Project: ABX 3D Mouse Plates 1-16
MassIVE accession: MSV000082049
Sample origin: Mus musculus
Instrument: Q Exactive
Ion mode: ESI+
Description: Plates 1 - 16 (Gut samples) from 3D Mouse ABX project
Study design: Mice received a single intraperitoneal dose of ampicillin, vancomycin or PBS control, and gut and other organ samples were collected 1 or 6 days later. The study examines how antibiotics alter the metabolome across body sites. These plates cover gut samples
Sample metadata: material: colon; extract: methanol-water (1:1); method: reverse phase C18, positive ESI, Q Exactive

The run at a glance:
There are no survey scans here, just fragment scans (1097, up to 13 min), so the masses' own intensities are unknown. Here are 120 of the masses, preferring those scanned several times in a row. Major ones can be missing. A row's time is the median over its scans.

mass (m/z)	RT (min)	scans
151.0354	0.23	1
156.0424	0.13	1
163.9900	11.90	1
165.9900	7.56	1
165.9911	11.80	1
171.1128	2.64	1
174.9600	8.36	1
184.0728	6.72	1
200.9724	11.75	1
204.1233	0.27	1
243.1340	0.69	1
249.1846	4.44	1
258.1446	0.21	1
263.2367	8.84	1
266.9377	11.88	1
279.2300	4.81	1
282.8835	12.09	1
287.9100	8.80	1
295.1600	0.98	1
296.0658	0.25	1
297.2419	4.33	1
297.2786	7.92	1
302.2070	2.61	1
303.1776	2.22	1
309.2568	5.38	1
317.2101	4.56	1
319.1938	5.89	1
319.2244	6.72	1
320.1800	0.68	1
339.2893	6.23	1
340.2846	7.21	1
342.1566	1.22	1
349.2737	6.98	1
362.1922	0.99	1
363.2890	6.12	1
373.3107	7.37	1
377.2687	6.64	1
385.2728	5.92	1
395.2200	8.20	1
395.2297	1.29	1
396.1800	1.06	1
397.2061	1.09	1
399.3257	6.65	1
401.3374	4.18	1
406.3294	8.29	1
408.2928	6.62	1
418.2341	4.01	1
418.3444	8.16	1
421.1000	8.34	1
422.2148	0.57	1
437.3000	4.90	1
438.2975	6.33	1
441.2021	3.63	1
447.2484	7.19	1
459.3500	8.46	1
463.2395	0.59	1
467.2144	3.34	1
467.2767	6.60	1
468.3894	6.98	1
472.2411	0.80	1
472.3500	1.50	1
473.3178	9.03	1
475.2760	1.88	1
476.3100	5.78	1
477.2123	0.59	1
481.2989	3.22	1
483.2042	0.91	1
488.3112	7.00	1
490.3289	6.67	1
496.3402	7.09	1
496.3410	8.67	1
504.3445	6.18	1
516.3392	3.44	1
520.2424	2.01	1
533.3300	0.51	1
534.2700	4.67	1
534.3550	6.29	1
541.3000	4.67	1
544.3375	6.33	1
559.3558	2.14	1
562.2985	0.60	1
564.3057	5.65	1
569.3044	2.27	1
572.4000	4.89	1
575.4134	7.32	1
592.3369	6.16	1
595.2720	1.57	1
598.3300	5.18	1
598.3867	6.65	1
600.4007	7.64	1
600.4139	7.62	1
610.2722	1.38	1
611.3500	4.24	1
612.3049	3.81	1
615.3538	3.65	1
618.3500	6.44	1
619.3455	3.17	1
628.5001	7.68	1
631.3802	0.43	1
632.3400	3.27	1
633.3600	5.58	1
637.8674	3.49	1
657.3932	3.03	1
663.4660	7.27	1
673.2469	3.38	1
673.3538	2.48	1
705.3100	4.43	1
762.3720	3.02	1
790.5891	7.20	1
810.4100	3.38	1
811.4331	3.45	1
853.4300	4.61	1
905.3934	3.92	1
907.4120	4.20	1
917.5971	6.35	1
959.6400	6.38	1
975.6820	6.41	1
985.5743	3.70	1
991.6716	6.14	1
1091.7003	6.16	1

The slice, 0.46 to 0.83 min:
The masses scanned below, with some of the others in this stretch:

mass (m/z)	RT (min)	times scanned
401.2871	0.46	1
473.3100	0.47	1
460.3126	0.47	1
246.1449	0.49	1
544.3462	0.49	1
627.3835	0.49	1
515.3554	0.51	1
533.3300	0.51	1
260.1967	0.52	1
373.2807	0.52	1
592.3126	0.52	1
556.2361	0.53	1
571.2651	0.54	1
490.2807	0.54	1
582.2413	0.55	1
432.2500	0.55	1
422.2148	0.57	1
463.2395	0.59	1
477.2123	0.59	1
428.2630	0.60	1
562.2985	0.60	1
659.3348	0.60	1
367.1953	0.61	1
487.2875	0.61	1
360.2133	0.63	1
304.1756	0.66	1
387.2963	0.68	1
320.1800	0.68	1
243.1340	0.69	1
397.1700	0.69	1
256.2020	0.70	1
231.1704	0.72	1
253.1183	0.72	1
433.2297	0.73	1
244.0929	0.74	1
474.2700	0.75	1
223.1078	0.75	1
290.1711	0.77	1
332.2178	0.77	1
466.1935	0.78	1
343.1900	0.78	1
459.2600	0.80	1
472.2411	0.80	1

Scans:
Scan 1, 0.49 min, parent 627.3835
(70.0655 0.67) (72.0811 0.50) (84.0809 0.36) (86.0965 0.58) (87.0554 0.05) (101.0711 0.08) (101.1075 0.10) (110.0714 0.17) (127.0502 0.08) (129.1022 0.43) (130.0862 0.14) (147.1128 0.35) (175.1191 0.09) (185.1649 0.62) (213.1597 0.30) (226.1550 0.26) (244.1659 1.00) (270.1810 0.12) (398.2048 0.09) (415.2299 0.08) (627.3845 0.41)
Likely formula C28H50N8O8 ([M+H]+, ion C28H51N8O8+).
Peak formulas, by exact mass:
70.0655: C4H8N+
72.0811: C4H10N+
84.0809: C5H10N+
86.0965: C5H12N+
87.0554: C3H7N2O+
101.0711: C4H9N2O+
101.1075: C5H13N2+
110.0714: C5H8N3+
127.0502: C5H7N2O2+
129.1022: C6H13N2O+
130.0862: C6H12NO2+
147.1128: C6H15N2O2+
175.1191: C6H15N4O2+
185.1649: C10H21N2O+
213.1597: C11H21N2O2+
226.1550: C11H20N3O2+
244.1659: C11H22N3O3+
270.1810: C13H24N3O3+
398.2048: C17H28N5O6+
415.2299: C17H31N6O6+
627.3845: C28H51N8O8+ (precursor)

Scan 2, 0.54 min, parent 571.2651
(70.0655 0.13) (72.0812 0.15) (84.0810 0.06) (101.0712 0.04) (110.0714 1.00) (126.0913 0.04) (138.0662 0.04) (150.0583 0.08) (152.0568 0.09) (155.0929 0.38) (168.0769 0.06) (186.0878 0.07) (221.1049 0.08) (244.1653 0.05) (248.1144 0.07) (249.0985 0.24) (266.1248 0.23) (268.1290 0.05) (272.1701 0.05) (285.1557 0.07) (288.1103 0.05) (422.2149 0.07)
Likely CSCCC(NC(=O)C(NC(=O)CNC(=O)C(CCC(N)=O)NC(=O)C(N)Cc1cnc[nH]1)C(C)C)C(=O)O or a close isomer (C23H38N8O7S, [M+H]+).
Peak formulas, by exact mass:
70.0655: C4H8N+
72.0812: C4H10N+
84.0810: C5H10N+
101.0712: C4H9N2O+
110.0714: C5H8N3+
126.0913: C7H12NO+
138.0662: C6H8N3O+
150.0583: C5H12NO2S+
152.0568: C5H6N5O+
155.0929: C6H11N4O+
168.0769: C7H10N3O2+
186.0878: C7H12N3O3+
244.1653: C11H22N3O3+
248.1144: C11H14N5O2+
249.0985: C11H13N4O3+
285.1557: C12H21N4O4+
422.2149: C18H28N7O5+

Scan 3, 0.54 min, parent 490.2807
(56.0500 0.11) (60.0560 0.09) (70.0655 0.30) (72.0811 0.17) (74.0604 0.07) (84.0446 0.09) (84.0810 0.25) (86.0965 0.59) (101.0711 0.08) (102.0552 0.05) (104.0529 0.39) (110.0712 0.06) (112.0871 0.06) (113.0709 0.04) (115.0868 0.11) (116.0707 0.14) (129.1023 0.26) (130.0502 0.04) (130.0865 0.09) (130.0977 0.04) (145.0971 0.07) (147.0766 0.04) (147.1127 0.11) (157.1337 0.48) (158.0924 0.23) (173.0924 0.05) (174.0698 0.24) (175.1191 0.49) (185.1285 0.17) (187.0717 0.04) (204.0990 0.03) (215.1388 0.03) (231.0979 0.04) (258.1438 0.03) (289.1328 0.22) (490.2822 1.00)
Best ion formula, uncertain: C20H40N7O5S+.
Peak formulas, by exact mass:
56.0500: C3H6N+
70.0655: C4H8N+
72.0811: C4H10N+
74.0604: C3H8NO+
84.0446: C4H6NO+
84.0810: C5H10N+
86.0965: C5H12N+
101.0711: C4H9N2O+
102.0552: C4H8NO2+
104.0529: C4H10NS+
110.0712: C5H8N3+
112.0871: C5H10N3+
113.0709: C5H9N2O+
115.0868: C5H11N2O+
116.0707: C5H10NO2+
129.1023: C6H13N2O+
130.0502: C5H8NO3+
130.0865: C6H12NO2+
130.0977: C5H12N3O+
145.0971: C6H13N2O2+
147.0766: C5H11N2O3+
147.1127: C6H15N2O2+
157.1337: C8H17N2O+
158.0924: C6H12N3O2+
173.0924: C7H13N2O3+
174.0698: C6H12N3OS+
175.1191: C6H15N4O2+
185.1285: C9H17N2O2+
187.0717: C7H11N2O4+
215.1388: C10H19N2O3+
231.0979: C9H15N2O5+
289.1328: C11H21N4O3S+
490.2822: C20H40N7O5S+ (precursor)

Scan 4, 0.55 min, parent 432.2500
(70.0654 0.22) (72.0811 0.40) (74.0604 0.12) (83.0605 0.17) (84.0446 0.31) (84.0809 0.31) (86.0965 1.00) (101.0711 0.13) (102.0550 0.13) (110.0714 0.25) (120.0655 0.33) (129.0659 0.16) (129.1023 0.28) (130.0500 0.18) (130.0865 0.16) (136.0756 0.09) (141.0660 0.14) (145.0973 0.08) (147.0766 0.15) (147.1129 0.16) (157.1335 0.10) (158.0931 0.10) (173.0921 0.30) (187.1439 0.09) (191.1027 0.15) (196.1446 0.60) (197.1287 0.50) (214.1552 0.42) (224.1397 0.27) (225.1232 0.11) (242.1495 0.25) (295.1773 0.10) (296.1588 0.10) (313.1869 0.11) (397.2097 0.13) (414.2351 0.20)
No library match. No confident formula. Fragments with one fitting formula: 173.0921 C7H13N2O3+, 157.1335 C8H17N2O+, 147.1129 C6H15N2O2+, 147.0766 C5H11N2O3+, 145.0973 C6H13N2O2+, 141.0660 C6H9N2O2+, 136.0756 C8H10NO+, 130.0865 C6H12NO2+, 130.0500 C5H8NO3+, 129.1023 C6H13N2O+, 129.0659 C5H9N2O2+, 120.0655 C4H10NO3+, 110.0714 C5H8N3+, 102.0550 C4H8NO2+, 101.0711 C4H9N2O+, 86.0965 C5H12N+, 84.0809 C5H10N+, 84.0446 C4H6NO+, 83.0605 C4H7N2+, 74.0604 C3H8NO+, 72.0811 C4H10N+, 70.0654 C4H8N+.

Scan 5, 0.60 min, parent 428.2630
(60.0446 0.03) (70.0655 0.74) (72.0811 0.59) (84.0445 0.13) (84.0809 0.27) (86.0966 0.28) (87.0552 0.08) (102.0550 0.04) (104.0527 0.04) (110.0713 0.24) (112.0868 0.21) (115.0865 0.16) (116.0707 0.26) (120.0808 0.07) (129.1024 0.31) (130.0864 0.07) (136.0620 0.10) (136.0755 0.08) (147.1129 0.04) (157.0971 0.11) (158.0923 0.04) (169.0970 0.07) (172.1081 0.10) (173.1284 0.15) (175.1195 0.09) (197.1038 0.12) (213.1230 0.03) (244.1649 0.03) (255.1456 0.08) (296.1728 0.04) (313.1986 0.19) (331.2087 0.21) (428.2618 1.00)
Likely formula C18H33N7O5 ([M+H]+, ion C18H34N7O5+).
Peak formulas, by exact mass:
60.0446: C2H6NO+
70.0655: C4H8N+
72.0811: C4H10N+
84.0445: C4H6NO+
84.0809: C5H10N+
86.0966: C5H12N+
87.0552: C3H7N2O+
102.0550: C4H8NO2+
110.0713: C5H8N3+
112.0868: C5H10N3+
115.0865: C5H11N2O+
116.0707: C5H10NO2+
120.0808: C8H10N+
129.1024: C6H13N2O+
130.0864: C6H12NO2+
136.0620: C5H6N5+
136.0755: C8H10NO+
147.1129: C6H15N2O2+
157.0971: C7H13N2O2+
158.0923: C6H12N3O2+
169.0970: C8H13N2O2+
172.1081: C7H14N3O2+
173.1284: C8H17N2O2+
175.1195: C6H15N4O2+
197.1038: C8H13N4O2+
213.1230: C10H17N2O3+
244.1649: C11H22N3O3+
255.1456: C11H19N4O3+
296.1728: C13H22N5O3+
313.1986: C13H25N6O3+
331.2087: C13H27N6O4+ (loss of C5H7NO)
428.2618: C18H34N7O5+ (precursor)
Ranked candidates for C18H33N7O5 [M+H]+:
10% CC(C)C(N)C(=O)NCC(=O)NC(CCCNC(=N)N)C(=O)N1CCCC1C(=O)O (in silico)
90% something else

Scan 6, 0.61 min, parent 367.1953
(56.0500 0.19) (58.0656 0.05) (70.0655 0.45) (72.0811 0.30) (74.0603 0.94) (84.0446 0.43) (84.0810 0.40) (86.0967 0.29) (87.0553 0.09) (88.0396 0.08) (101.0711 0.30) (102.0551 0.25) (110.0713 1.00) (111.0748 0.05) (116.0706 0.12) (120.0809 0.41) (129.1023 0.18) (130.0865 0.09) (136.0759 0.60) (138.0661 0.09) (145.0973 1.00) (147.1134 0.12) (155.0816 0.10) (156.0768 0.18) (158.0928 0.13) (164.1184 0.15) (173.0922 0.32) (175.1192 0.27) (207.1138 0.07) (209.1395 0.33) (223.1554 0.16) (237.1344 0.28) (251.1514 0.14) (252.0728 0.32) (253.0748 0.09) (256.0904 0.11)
Likely formula C15H28N4O5 ([M+Na]+, ion C15H28N4NaO5+). This ion alone may not settle the call.
Peak formulas, by exact mass:
56.0500: C3H6N+
58.0656: C3H8N+
70.0655: C4H8N+
72.0811: C4H10N+
74.0603: C3H8NO+
84.0446: C4H6NO+
84.0810: C5H10N+
86.0967: C5H12N+
87.0553: C3H7N2O+
88.0396: C3H6NO2+
101.0711: C4H9N2O+
102.0551: C4H8NO2+
110.0713: C5H8N3+
116.0706: C5H10NO2+
120.0809: C8H10N+
129.1023: C6H13N2O+
130.0865: C6H12NO2+
136.0759: C8H10NO+
138.0661: C6H8N3O+
145.0973: C6H13N2O2+
147.1134: C6H15N2O2+
155.0816: C7H11N2O2+
156.0768: C6H10N3O2+
158.0928: C6H12N3O2+
164.1184: C9H14N3+
173.0922: C7H13N2O3+
175.1192: C6H15N4O2+
209.1395: C10H17N4O+
223.1554: C11H19N4O+
237.1344: C11H17N4O2+
251.1514: C12H19N4O2+
252.0728: C9H13N2NaO5+•
256.0904: C8H15N3NaO5+

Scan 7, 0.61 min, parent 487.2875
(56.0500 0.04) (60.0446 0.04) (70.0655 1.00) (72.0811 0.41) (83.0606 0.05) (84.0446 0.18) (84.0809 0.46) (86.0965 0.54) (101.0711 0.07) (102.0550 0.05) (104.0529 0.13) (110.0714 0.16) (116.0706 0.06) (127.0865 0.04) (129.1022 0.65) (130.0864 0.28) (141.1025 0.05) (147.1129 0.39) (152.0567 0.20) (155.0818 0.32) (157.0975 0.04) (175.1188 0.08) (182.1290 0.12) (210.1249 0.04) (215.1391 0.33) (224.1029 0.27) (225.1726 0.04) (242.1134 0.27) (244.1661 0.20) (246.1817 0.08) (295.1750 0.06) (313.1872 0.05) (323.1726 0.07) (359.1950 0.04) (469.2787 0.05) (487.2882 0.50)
Likely formula C21H38N6O7 ([M+H]+, ion C21H39N6O7+).
Peak formulas, by exact mass:
56.0500: C3H6N+
60.0446: C2H6NO+
70.0655: C4H8N+
72.0811: C4H10N+
83.0606: C4H7N2+
84.0446: C4H6NO+
84.0809: C5H10N+
86.0965: C5H12N+
101.0711: C4H9N2O+
102.0550: C4H8NO2+
110.0714: C5H8N3+
116.0706: C5H10NO2+
127.0865: C6H11N2O+
129.1022: C6H13N2O+
130.0864: C6H12NO2+
141.1025: C7H13N2O+
147.1129: C6H15N2O2+
152.0567: C5H6N5O+
155.0818: C7H11N2O2+
157.0975: C7H13N2O2+
175.1188: C6H15N4O2+
182.1290: C9H16N3O+
215.1391: C10H19N2O3+
224.1029: C10H14N3O3+
242.1134: C10H16N3O4+
244.1661: C11H22N3O3+
246.1817: C11H24N3O3+
295.1750: C13H27O7+
313.1872: C14H25N4O4+
323.1726: C15H23N4O4+
469.2787: C21H37N6O6+ (loss of H2O)
487.2882: C21H39N6O7+ (precursor)
Ranked candidates for C21H38N6O7 [M+H]+:
7% CC(C)C(NC(=O)C(CO)NC(=O)C1CCCN1C(=O)CN)C(=O)NC(CCCCN)C(=O)O (in silico)
3% CC(C)C(NC(=O)C(CO)NC(=O)CNC(=O)C1CCCN1)C(=O)NC(CCCCN)C(=O)O (in silico)
90% something else

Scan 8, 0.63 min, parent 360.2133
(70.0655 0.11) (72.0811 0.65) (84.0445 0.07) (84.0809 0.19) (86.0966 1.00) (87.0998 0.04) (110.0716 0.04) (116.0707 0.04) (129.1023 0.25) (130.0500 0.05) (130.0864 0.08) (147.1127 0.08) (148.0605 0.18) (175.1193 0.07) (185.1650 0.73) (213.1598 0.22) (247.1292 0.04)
Likely formula C16H29N3O6 ([M+H]+, ion C16H30N3O6+).
Peak formulas, by exact mass:
70.0655: C4H8N+
72.0811: C4H10N+
84.0445: C4H6NO+
84.0809: C5H10N+
86.0966: C5H12N+
110.0716: C5H8N3+
116.0707: C5H10NO2+
129.1023: C6H13N2O+
130.0500: C5H8NO3+
130.0864: C6H12NO2+
147.1127: C6H15N2O2+
148.0605: C5H10NO4+
185.1650: C10H21N2O+
213.1598: C11H21N2O2+
247.1292: C10H19N2O5+
Ranked candidates for C16H29N3O6 [M+H]+:
6% Val-Ile-Glu, CCC(C)C(NC(=O)C(N)C(C)C)C(=O)NC(CCC(=O)O)C(=O)O
4% Leu-Val-Glu, CC(C)CC(N)C(=O)NC(C(=O)NC(CCC(=O)O)C(=O)O)C(C)C
4% Ile-Val-Glu, CCC(C)C(N)C(=O)NC(C(=O)NC(CCC(=O)O)C(=O)O)C(C)C
86% something else

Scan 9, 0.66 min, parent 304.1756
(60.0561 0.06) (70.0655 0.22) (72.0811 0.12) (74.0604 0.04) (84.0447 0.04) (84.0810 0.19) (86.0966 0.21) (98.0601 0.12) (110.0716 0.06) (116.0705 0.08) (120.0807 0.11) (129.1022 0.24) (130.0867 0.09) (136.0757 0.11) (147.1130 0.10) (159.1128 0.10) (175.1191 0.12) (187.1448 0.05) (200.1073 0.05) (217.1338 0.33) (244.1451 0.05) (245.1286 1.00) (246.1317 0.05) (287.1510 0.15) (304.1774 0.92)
Likely N=C(N)NCCCC1NC(=O)C(Cc2ccccc2)NC1=O or a close isomer (C15H21N5O2, [M+H]+). Likely class: Carboxylic acids and derivatives.
Peak formulas, by exact mass:
70.0655: C4H8N+
72.0811: C4H10N+
74.0604: C3H8NO+
84.0447: C4H6NO+
84.0810: C5H10N+
86.0966: C5H12N+
98.0601: C5H8NO+
110.0716: C5H8N3+
116.0705: C5H10NO2+
120.0807: C8H10N+
129.1022: C6H13N2O+
130.0867: C6H12NO2+
136.0757: C8H10NO+
147.1130: C6H15N2O2+
159.1128: C7H15N2O2+
175.1191: C6H15N4O2+
187.1448: C9H19N2O2+
200.1073: C13H14NO+
217.1338: C13H17N2O+ (loss of C2H5N3O)
244.1451: C14H18N3O+ (loss of CH4N2O)
245.1286: C14H17N2O2+ (loss of CH5N3)
287.1510: C15H19N4O2+ (loss of NH3)
304.1774: C15H22N5O2+ (precursor)

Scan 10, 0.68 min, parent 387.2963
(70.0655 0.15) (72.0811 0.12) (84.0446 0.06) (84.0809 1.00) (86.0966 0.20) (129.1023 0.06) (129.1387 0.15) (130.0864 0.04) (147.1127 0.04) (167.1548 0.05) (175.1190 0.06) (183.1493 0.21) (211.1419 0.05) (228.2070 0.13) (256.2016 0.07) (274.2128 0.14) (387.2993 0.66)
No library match. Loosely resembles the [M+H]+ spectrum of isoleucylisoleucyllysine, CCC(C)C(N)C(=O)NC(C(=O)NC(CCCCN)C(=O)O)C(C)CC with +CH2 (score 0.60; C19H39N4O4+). Ranked ion formulas (unconfirmed): C19H39N4O4+, score 0.47. Fragments with one fitting formula: 129.1387 C7H17N2+, 129.1023 C6H13N2O+, 86.0966 C5H12N+, 84.0809 C5H10N+, 84.0446 C4H6NO+, 72.0811 C4H10N+, 70.0655 C4H8N+.

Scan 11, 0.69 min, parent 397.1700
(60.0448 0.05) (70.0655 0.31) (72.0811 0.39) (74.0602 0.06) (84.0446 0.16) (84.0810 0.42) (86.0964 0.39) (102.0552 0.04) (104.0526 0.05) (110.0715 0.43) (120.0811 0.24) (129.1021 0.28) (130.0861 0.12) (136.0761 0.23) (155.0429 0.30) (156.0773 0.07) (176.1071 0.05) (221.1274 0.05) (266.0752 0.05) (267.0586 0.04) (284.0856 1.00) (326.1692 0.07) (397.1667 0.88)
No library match. No confident formula. Fragments with one fitting formula: 136.0761 C8H10NO+, 120.0811 C8H10N+, 110.0715 C5H8N3+, 86.0964 C5H12N+, 84.0810 C5H10N+, 84.0446 C4H6NO+, 74.0602 C3H8NO+, 72.0811 C4H10N+, 70.0655 C4H8N+.

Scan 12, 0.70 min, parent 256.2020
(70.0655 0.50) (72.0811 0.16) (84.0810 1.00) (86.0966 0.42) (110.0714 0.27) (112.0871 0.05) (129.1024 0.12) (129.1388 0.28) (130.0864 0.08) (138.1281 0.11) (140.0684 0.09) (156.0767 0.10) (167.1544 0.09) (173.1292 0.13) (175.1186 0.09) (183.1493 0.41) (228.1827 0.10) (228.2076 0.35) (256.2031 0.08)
Best ion formula, uncertain: C13H26N3O2+.
Peak formulas, by exact mass:
70.0655: C4H8N+
72.0811: C4H10N+
84.0810: C5H10N+
86.0966: C5H12N+
110.0714: C5H8N3+
112.0871: C5H10N3+
129.1024: C6H13N2O+
129.1388: C7H17N2+
130.0864: C6H12NO2+
138.1281: C9H16N+
156.0767: C6H10N3O2+
167.1544: C10H19N2+ (loss of C3H7NO2)
173.1292: C8H17N2O2+ (loss of C5H9N)
183.1493: C10H19N2O+ (loss of C3H7NO)
228.2076: C12H26N3O+ (loss of CO)
256.2031: C13H26N3O2+ (precursor)

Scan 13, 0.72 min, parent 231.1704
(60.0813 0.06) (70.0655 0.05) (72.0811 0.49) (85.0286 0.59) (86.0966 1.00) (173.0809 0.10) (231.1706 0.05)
Tentatively ValylIsoleucine, CCC(C)C(NC(=O)C(N)C(C)C)C(=O)O or a related isomer (C11H22N2O3, [M+H]+). Likely class: Carboxylic acids and derivatives.
Peak formulas, by exact mass:
60.0813: C3H10N+
70.0655: C4H8N+
72.0811: C4H10N+
85.0286: C4H5O2+
86.0966: C5H12N+
231.1706: C11H23N2O3+ (precursor)

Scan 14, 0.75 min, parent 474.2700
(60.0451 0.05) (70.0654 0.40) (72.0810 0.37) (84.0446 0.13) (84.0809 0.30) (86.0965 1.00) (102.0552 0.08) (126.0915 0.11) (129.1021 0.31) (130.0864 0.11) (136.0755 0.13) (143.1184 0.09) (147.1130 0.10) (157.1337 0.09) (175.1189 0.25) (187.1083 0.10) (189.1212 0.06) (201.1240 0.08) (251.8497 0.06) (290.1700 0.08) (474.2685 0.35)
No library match. No confident formula. Fragments with one fitting formula: 157.1337 C8H17N2O+, 147.1130 C6H15N2O2+, 143.1184 C7H15N2O+, 130.0864 C6H12NO2+, 129.1021 C6H13N2O+, 126.0915 C7H12NO+, 102.0552 C4H8NO2+, 86.0965 C5H12N+, 84.0809 C5H10N+, 84.0446 C4H6NO+, 72.0810 C4H10N+, 70.0654 C4H8N+.

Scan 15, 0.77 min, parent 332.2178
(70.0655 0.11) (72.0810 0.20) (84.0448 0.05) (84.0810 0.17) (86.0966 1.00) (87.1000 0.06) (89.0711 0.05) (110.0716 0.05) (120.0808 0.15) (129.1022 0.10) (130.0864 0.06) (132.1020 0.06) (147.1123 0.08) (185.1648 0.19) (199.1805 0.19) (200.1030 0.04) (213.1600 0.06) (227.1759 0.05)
Likely formula C15H29N3O5 ([M+H]+, ion C15H30N3O5+). Likely class: Polypeptides.
Peak formulas, by exact mass:
70.0655: C4H8N+
72.0810: C4H10N+
84.0448: C4H6NO+
84.0810: C5H10N+
86.0966: C5H12N+
89.0711: C3H9N2O+
110.0716: C5H8N3+
120.0808: C8H10N+
129.1022: C6H13N2O+
130.0864: C6H12NO2+
132.1020: C6H14NO2+
147.1123: C6H15N2O2+
185.1648: C10H21N2O+
199.1805: C11H23N2O+
200.1030: C8H14N3O3+
213.1600: C11H21N2O2+
227.1759: C12H23N2O2+
Ranked candidates for C15H29N3O5 [M+H]+:
9% Ile-Ile-Ser, CCC(C)C(N)C(=O)NC(C(=O)NC(CO)C(=O)O)C(C)CC
8% Ile-Leu-Ser, CCC(C)C(N)C(=O)NC(CC(C)C)C(=O)NC(CO)C(=O)O
7% Leu-Ile-Ser, CCC(C)C(NC(=O)C(N)CC(C)C)C(=O)NC(CO)C(=O)O
5% Leu-Leu-Ser, CC(C)CC(N)C(=O)NC(CC(C)C)C(=O)NC(CO)C(=O)O
71% something else

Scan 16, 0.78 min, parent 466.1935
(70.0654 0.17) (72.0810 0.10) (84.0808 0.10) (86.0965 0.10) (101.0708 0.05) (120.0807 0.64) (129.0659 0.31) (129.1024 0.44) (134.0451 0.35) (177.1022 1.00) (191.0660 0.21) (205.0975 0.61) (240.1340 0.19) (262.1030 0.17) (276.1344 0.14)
Tentatively CC(NC(=O)C(Cc1ccccc1)NC(=O)CN)C(=O)NCC(=O)NC(CC(=O)O)C(=O)O or a related isomer (C20H27N5O8, [M+H]+).
Peak formulas, by exact mass:
70.0654: C4H8N+
72.0810: C4H10N+
84.0808: C5H10N+
86.0965: C5H12N+
101.0708: C4H9N2O+
120.0807: C8H10N+
129.0659: C5H9N2O2+
129.1024: C6H13N2O+
134.0451: C4H8NO4+
177.1022: C10H13N2O+
191.0660: C6H11N2O5+
205.0975: C11H13N2O2+
240.1340: C11H18N3O3+
262.1030: C9H16N3O6+
276.1344: C14H18N3O3+

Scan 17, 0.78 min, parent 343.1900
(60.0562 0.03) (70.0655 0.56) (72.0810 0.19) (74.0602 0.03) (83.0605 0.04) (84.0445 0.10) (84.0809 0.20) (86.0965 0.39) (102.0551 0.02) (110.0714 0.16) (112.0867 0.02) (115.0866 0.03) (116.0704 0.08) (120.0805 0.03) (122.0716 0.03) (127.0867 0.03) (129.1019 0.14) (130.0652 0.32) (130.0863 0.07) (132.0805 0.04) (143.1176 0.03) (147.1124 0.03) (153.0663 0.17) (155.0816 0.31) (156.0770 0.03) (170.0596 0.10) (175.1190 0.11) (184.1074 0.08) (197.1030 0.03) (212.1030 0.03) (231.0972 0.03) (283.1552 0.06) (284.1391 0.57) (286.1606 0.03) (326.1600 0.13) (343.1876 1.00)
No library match. No confident formula. Fragments with one fitting formula: 156.0770 C6H10N3O2+, 155.0816 C7H11N2O2+, 153.0663 C7H9N2O2+, 147.1124 C6H15N2O2+, 132.0805 C9H10N+, 130.0863 C6H12NO2+, 130.0652 C9H8N+, 127.0867 C6H11N2O+, 120.0805 C8H10N+, 116.0704 C5H10NO2+, 115.0866 C5H11N2O+, 110.0714 C5H8N3+, 86.0965 C5H12N+, 84.0809 C5H10N+, 84.0445 C4H6NO+, 83.0605 C4H7N2+, 74.0602 C3H8NO+, 72.0810 C4H10N+, 70.0655 C4H8N+.

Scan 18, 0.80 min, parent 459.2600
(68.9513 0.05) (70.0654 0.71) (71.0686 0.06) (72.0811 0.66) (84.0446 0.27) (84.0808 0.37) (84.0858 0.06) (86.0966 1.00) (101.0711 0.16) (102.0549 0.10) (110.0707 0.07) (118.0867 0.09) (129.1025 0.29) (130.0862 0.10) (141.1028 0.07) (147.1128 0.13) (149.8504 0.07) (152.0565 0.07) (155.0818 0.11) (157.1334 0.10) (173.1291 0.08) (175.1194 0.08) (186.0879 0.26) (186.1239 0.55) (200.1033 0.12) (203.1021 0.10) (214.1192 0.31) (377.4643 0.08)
Best ion formula, uncertain: C24H35N4O5+. The call may need more than this one scan.
Peak formulas, by exact mass:
70.0654: C4H8N+
72.0811: C4H10N+
84.0446: C4H6NO+
84.0808: C5H10N+
86.0966: C5H12N+
101.0711: C4H9N2O+
102.0549: C4H8NO2+
110.0707: C5H8N3+
118.0867: C5H12NO2+
129.1025: C6H13N2O+
130.0862: C6H12NO2+
141.1028: C7H13N2O+
147.1128: C6H15N2O2+
155.0818: C7H11N2O2+
157.1334: C8H17N2O+
173.1291: C8H17N2O2+
175.1194: C6H15N4O2+
186.0879: C7H12N3O3+
186.1239: C8H16N3O2+
200.1033: C8H14N3O3+
203.1021: C8H15N2O4+
214.1192: C9H16N3O3+
Ranked candidates for C24H34N4O5 [M+H]+:
14% CC(C)C(N)C(=O)N1CCCC1C(=O)N1CCCC1C(=O)NC(Cc1ccccc1)C(=O)O (in silico)
86% something else

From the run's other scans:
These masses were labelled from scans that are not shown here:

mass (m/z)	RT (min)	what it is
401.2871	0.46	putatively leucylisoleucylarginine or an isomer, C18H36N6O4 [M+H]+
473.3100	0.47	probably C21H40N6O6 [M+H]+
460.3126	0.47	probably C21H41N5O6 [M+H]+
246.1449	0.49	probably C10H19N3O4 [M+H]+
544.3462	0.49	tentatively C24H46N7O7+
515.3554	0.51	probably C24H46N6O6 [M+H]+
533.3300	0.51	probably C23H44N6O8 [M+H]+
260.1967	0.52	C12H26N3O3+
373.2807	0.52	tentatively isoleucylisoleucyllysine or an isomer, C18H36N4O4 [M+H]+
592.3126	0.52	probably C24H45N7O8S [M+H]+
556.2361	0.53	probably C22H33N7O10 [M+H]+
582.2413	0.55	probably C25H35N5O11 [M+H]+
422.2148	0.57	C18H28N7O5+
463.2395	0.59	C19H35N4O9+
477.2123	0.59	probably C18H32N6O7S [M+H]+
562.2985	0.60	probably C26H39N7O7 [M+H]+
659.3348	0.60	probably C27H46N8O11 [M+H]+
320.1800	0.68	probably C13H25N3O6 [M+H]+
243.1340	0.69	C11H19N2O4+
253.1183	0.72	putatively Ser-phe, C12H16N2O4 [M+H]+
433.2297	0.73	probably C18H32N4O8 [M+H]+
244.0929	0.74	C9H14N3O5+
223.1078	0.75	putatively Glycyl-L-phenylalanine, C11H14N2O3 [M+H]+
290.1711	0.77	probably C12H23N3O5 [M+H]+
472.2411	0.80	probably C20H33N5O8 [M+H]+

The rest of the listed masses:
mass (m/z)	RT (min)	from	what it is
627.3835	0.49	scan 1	probably C28H50N8O8 [M+H]+
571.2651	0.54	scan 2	likely CSCCC(NC(=O)C(NC(=O)CNC(=O)C(CCC(N)=O)NC(=O)C(N)Cc1cnc[nH]1)C(C)C)C(=O)O or an isomer, C23H38N8O7S [M+H]+
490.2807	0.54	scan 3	tentatively C20H40N7O5S+
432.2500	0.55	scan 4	unlabelled
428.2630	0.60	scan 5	probably C18H33N7O5 [M+H]+
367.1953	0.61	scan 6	probably C15H28N4O5 [M+Na]+
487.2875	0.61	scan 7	probably C21H38N6O7 [M+H]+
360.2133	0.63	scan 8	probably C16H29N3O6 [M+H]+
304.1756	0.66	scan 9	likely N=C(N)NCCCC1NC(=O)C(Cc2ccccc2)NC1=O or an isomer, C15H21N5O2 [M+H]+
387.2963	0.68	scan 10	unlabelled
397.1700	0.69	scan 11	unlabelled
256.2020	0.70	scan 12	tentatively C13H26N3O2+
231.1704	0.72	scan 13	tentatively ValylIsoleucine or an isomer, C11H22N2O3 [M+H]+
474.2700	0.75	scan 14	unlabelled
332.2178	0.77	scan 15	probably C15H29N3O5 [M+H]+
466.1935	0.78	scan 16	tentatively CC(NC(=O)C(Cc1ccccc1)NC(=O)CN)C(=O)NCC(=O)NC(CC(=O)O)C(=O)O or an isomer, C20H27N5O8 [M+H]+
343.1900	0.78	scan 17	unlabelled
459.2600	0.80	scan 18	tentatively C24H35N4O5+